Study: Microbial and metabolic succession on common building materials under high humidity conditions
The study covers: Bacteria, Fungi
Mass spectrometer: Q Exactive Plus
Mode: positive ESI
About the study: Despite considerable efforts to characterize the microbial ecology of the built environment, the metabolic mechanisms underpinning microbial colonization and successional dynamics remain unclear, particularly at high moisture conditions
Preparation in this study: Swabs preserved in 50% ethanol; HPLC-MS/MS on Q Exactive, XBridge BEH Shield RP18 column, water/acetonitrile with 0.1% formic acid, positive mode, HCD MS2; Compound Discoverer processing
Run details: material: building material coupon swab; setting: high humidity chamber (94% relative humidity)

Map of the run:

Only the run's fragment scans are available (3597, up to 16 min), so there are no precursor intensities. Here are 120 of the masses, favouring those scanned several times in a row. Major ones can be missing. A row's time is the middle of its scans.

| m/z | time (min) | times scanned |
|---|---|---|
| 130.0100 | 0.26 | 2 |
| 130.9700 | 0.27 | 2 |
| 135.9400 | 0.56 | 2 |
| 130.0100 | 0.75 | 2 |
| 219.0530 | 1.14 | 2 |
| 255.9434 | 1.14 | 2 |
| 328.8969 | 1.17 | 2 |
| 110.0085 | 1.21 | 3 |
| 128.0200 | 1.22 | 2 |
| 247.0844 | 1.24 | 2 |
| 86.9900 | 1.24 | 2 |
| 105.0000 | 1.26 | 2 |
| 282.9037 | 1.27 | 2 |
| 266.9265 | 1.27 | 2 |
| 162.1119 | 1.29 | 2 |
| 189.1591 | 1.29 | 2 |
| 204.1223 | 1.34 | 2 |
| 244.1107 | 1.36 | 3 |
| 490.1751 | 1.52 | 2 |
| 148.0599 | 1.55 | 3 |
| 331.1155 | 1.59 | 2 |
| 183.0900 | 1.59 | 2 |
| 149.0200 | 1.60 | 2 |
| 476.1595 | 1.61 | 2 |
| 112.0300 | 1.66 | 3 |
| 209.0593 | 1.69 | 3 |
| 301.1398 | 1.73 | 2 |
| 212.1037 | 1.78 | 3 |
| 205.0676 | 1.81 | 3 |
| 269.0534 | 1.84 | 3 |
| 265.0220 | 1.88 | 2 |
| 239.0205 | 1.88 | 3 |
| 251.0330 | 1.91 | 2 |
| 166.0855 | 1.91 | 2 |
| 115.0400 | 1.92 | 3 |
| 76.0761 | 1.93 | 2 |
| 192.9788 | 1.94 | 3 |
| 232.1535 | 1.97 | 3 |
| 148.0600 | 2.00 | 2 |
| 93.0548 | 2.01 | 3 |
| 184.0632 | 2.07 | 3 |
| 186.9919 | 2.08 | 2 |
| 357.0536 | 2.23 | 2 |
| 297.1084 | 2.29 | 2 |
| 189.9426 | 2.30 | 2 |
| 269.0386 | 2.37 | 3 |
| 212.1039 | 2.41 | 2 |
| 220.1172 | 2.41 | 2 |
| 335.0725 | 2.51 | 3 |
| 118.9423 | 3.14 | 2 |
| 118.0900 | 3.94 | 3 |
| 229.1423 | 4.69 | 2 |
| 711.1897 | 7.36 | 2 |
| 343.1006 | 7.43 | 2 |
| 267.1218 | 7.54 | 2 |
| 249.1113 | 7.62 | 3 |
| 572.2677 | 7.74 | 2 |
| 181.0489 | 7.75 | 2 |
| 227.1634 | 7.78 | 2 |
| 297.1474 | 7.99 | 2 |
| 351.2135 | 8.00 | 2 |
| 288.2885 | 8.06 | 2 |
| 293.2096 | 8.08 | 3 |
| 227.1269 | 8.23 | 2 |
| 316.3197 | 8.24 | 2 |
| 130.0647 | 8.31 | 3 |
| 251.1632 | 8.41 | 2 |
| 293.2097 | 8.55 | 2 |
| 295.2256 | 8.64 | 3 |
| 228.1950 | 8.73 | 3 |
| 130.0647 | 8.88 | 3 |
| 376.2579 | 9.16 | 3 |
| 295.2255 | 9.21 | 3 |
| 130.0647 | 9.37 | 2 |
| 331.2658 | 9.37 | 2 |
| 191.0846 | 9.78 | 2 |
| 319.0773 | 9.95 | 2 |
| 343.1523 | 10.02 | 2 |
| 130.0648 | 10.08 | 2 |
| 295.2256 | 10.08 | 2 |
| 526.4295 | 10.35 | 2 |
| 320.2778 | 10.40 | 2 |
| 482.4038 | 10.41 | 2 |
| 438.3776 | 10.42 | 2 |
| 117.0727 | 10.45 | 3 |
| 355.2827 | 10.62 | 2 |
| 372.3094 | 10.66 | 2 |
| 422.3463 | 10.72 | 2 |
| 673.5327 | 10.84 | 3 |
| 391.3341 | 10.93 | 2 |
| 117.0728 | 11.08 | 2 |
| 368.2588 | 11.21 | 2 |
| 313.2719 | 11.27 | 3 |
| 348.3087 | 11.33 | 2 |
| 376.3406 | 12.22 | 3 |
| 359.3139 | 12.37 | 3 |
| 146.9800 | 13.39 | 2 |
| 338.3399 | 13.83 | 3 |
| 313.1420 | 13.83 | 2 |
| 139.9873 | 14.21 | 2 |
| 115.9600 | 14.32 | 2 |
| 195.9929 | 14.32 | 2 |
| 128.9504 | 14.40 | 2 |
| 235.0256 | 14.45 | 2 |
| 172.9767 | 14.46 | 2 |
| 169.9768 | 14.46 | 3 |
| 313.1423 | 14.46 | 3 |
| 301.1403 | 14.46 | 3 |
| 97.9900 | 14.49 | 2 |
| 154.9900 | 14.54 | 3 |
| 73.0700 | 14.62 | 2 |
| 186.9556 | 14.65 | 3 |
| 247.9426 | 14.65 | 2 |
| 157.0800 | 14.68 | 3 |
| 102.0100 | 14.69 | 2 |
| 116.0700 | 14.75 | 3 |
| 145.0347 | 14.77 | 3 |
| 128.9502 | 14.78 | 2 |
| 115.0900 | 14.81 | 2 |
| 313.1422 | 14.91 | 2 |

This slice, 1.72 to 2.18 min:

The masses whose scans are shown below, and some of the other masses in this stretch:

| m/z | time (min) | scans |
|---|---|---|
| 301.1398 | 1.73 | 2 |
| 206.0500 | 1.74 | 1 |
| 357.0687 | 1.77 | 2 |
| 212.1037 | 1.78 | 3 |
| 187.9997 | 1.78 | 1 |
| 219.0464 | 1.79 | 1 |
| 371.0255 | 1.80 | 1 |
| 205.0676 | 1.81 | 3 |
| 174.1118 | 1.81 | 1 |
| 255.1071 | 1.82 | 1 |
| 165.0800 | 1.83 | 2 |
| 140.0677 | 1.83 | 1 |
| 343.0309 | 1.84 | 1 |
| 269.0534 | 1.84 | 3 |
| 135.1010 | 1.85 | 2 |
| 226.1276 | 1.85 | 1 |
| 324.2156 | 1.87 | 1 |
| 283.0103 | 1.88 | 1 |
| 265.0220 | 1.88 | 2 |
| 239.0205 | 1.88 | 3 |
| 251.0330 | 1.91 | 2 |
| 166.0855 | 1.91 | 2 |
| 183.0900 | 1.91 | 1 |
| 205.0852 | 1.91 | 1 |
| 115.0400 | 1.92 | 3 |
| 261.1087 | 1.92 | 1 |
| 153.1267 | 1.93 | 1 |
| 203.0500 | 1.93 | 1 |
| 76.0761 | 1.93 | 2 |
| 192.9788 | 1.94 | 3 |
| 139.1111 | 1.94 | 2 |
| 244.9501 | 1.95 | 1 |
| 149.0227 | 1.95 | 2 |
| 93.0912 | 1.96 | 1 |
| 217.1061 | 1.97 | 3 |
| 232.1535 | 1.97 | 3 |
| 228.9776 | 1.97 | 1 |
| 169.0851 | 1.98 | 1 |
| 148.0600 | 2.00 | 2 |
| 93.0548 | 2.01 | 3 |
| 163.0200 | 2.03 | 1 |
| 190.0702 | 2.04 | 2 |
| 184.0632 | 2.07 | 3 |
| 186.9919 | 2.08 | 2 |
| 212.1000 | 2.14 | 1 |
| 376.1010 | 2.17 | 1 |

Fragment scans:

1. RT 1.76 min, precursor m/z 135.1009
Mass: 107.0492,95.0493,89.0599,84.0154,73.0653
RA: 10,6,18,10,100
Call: [M+H]+ of C6H14O3, probably 2-(2-Ethoxyethoxy)ethanol, CCOCCOCCO. (p = 0.73). Likely class: Organooxygen compounds. This scan alone may not settle the call.
Ranked candidates for C6H14O3 [M+H]+:
- 2-(2-Ethoxyethoxy)ethanol, CCOCCOCCO: 73%
- none of these: 27%
Peak assignments:
- 89.0599 C4H9O2+
- 73.0653 C4H9O+ (*CCOCC)

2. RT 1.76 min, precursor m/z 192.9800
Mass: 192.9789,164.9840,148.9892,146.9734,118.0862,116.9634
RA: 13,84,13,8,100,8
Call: Reads as iron adduct ion (FeC4H9O5+). (p = 0.81)

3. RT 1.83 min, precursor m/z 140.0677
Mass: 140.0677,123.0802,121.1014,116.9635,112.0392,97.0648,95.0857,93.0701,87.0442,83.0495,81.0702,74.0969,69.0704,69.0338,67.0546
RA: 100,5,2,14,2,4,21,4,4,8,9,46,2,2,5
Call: Best ion formula, uncertain: C5H11NNaO2+. The call may need more than this one scan.

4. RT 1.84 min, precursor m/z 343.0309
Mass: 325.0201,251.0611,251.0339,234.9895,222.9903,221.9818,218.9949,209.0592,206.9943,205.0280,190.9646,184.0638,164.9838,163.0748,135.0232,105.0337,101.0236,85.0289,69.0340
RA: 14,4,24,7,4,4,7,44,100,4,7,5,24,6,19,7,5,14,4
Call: Formula candidates: C12H12N2O8P+, score 0.12. Losses from the precursor: H2O to 325.0201. Low-mass fragments fit 101.0236 C4H5O3+, 85.0289 C4H5O2+.

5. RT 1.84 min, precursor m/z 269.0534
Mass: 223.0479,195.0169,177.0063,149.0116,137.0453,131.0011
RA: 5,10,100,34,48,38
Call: Reads as metal adduct ion. This scan alone may not settle the call. (p = 0.74)

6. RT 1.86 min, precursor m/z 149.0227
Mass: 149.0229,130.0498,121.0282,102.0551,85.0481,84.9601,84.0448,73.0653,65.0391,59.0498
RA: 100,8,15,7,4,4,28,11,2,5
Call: Best ion formula, uncertain: C8H5O3+.

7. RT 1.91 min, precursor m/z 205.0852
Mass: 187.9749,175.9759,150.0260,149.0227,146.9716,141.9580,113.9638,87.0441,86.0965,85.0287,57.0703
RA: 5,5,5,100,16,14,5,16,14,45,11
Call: Losses from the precursor: C4H8 to 149.0227. Low-mass fragments fit 87.0441 C4H7O2+, 86.0965 C5H12N+, 85.0287 C4H5O2+, 57.0703 C4H9+.

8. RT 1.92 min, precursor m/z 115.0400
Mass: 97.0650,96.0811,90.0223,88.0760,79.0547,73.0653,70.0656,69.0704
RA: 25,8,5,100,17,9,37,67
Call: No confident match or formula.

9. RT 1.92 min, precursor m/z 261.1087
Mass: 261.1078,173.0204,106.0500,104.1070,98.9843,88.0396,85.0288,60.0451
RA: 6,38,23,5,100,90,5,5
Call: Low-mass fragments fit 106.0500 C3H8NO3+, 88.0396 C3H6NO2+, 85.0288 C4H5O2+.

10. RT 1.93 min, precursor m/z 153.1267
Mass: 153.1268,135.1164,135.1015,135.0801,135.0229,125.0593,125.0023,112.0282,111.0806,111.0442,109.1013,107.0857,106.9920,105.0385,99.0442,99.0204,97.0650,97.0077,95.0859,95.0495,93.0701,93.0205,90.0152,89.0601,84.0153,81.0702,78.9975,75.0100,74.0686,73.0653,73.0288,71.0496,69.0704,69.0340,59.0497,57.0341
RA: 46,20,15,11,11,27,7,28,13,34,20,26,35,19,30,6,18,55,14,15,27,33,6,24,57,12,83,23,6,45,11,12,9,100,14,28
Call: The ion is C10H17O+. This scan alone may not settle the call. Much of the strong signal is not assigned to this ion.

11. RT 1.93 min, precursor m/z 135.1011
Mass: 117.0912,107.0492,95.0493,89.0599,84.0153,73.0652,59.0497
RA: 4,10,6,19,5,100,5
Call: [M+H]+ of C6H14O3, probably 2-(2-Ethoxyethoxy)ethanol, CCOCCOCCO. (p = 0.80). Likely class: Organooxygen compounds.
Ranked candidates for C6H14O3 [M+H]+:
- 2-(2-Ethoxyethoxy)ethanol, CCOCCOCCO: 80%
- none of these: 20%
Peak assignments:
- 117.0912 C6H13O2+
- 89.0599 C4H9O2+
- 73.0652 C4H9O+ (*CCOCC)
- 59.0497 C3H7O+

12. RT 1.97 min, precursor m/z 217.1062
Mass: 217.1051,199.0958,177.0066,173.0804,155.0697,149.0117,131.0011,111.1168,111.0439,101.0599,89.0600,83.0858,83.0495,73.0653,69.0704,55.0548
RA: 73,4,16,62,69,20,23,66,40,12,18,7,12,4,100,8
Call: Likely formula C10H16O5 ([M+H]+, ion C10H17O5+). (p = 0.86).
Peak assignments:
- 217.1051 precursor
- 199.0958 C10H15O4+
- 173.0804 C8H13O4+
- 155.0697 C8H11O3+
- 111.1168 C8H15+
- 111.0439 C6H7O2+
- 101.0599 C5H9O2+
- 89.0600 C4H9O2+
- 83.0858 C6H11+
- 83.0495 C5H7O+
- 73.0653 C4H9O+
- 69.0704 C5H9+
- 55.0548 C4H7+

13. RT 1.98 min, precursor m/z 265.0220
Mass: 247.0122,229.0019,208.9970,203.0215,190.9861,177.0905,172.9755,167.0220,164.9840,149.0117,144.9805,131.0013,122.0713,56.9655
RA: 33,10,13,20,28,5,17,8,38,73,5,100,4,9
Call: Reads as metal adduct ion. (p = 0.57)

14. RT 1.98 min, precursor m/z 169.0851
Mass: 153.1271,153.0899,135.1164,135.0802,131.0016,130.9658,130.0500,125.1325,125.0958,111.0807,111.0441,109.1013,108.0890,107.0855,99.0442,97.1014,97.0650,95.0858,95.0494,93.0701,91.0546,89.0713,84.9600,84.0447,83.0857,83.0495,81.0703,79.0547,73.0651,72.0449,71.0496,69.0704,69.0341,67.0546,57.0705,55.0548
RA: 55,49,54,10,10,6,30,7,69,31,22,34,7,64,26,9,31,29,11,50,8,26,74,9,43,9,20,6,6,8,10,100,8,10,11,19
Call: Likely formula C9H12O3 ([M+H]+, ion C9H13O3+). (p = 0.74).
Peak assignments:
- 125.0958 C8H13O+
- 111.0807 C7H11O+
- 111.0441 C6H7O2+
- 107.0855 C8H11+
- 99.0442 C5H7O2+
- 97.1014 C7H13+
- 97.0650 C6H9O+
- 95.0858 C7H11+
- 95.0494 C6H7O+
- 93.0701 C7H9+
- 91.0546 C7H7+
- 83.0857 C6H11+
- 83.0495 C5H7O+
- 81.0703 C6H9+
- 79.0547 C6H7+
- 73.0651 C4H9O+
- 71.0496 C4H7O+
- 69.0704 C5H9+
- 69.0341 C4H5O+
- 67.0546 C5H7+
- 57.0705 C4H9+
- 55.0548 C4H7+

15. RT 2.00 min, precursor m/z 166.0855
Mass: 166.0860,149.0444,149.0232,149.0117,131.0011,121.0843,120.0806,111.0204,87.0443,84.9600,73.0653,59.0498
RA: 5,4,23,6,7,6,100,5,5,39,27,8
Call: [M+H]+ of C9H11NO2, probably Phenylalanine, NC(Cc1ccccc1)C(=O)O. (p = 0.86).
Ranked candidates for C9H11NO2 [M+H]+:
- Phenylalanine, NC(Cc1ccccc1)C(=O)O: 86%
- none of these: 14%
Peak assignments:
- 166.0860 precursor
- 120.0806 C8H10N+ phenylalanine immonium
- 87.0443 C4H7O2+
- 73.0653 C4H9O+
- 59.0498 C3H7O+

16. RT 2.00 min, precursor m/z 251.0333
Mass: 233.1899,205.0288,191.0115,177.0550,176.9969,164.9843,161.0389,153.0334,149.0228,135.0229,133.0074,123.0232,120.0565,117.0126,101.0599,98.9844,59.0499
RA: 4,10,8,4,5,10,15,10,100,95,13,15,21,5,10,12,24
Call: Losses from the precursor: CH2O2 to 205.0288. Low-mass fragments fit 101.0599 C5H9O2+, 59.0499 C3H7O+.

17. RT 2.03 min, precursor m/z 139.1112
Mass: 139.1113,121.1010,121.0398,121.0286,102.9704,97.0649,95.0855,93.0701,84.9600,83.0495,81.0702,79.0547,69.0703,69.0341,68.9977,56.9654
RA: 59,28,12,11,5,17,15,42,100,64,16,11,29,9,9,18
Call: The ion is C9H15O+. (p = 1.00).
Ranked candidates for C9H14O [M+H]+:
- Trans,cis-2,6-Nonadienal, CCC=CCCC=CC=O: 14%
- 7-methyloct-6-en-1-yn-3-ol, C#CC(O)CCC=C(C)C: 5%
- CC(C)C1C=CC(=O)CC1: 5%
- none of these: 76%
Peak assignments:
- 139.1113 precursor
- 121.1010 C9H13+
- 97.0649 C6H9O+
- 95.0855 C7H11+
- 93.0701 C7H9+
- 83.0495 C5H7O+
- 81.0702 C6H9+
- 79.0547 C6H7+
- 69.0703 C5H9+
- 69.0341 C4H5O+

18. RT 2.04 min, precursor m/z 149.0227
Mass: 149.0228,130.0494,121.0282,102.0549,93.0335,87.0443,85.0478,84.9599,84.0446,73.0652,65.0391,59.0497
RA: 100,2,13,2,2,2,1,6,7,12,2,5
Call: Best ion formula, uncertain: C8H5O3+.

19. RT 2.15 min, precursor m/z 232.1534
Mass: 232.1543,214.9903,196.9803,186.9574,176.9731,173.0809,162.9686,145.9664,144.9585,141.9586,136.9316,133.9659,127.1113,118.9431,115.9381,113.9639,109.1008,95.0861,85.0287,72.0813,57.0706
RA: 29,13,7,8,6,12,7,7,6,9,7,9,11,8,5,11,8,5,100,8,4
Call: Best ion formula, uncertain: C11H22NO4+. (p = 0.81).
Peak assignments:
- 232.1543 precursor
- 173.0809 C8H13O4+
- 127.1113 C8H15O+
- 109.1008 C8H13+
- 95.0861 C7H11+
- 85.0287 C4H5O2+
- 72.0813 C4H10N+
- 57.0706 C4H9+

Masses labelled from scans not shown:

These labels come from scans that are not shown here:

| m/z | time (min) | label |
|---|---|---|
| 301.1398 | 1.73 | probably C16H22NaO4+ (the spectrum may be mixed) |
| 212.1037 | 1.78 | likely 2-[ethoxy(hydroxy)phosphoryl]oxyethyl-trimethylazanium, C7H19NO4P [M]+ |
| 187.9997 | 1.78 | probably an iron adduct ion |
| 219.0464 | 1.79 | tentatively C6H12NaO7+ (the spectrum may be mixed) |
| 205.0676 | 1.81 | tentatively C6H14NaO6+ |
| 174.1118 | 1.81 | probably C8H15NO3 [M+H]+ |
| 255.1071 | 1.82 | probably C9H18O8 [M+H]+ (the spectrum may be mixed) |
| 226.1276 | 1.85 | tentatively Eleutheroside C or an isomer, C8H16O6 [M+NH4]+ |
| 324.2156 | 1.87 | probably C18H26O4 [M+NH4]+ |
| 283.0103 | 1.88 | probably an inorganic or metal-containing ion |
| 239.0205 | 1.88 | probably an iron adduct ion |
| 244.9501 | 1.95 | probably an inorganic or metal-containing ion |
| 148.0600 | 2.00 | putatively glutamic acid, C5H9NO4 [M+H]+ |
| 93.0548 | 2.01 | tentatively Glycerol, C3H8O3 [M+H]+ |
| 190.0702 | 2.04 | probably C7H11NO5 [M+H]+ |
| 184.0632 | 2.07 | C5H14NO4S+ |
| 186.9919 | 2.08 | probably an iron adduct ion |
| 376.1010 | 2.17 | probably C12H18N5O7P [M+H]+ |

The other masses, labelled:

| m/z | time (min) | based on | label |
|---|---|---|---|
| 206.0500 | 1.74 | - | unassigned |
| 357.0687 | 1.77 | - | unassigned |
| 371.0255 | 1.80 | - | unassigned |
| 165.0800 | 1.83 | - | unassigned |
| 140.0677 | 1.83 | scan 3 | tentatively C5H11NNaO2+ |
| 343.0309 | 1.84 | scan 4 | unassigned |
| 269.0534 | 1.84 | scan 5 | probably a metal adduct ion |
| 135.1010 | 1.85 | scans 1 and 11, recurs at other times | likely 2-(2-Ethoxyethoxy)ethanol, C6H14O3 [M+H]+, usually a lab contaminant (perhaps background, or a peak's tail) |
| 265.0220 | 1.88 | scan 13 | probably a metal adduct ion |
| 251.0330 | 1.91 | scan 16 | unassigned |
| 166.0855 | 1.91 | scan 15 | likely Phenylalanine, C9H11NO2 [M+H]+ |
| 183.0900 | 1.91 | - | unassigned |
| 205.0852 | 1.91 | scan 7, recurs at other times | unassigned (perhaps background, or a peak's tail) |
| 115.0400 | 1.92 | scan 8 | unassigned |
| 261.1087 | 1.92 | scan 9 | unassigned |
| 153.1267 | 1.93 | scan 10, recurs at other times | probably C10H17O+ (the spectrum may be mixed) (perhaps background, or a peak's tail) |
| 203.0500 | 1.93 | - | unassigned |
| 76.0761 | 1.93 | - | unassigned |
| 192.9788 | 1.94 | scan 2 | probably an iron adduct ion |
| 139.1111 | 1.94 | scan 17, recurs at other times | C9H15O+ (perhaps background, or a peak's tail) |
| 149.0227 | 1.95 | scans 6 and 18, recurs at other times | tentatively C8H5O3+ (perhaps background, or a peak's tail) |
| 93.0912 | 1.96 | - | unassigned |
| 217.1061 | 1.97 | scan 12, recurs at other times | probably C10H16O5 [M+H]+ (perhaps background, or a peak's tail) |
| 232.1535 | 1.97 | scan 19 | tentatively C11H22NO4+ |
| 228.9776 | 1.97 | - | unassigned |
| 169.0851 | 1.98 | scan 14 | probably C9H12O3 [M+H]+ |
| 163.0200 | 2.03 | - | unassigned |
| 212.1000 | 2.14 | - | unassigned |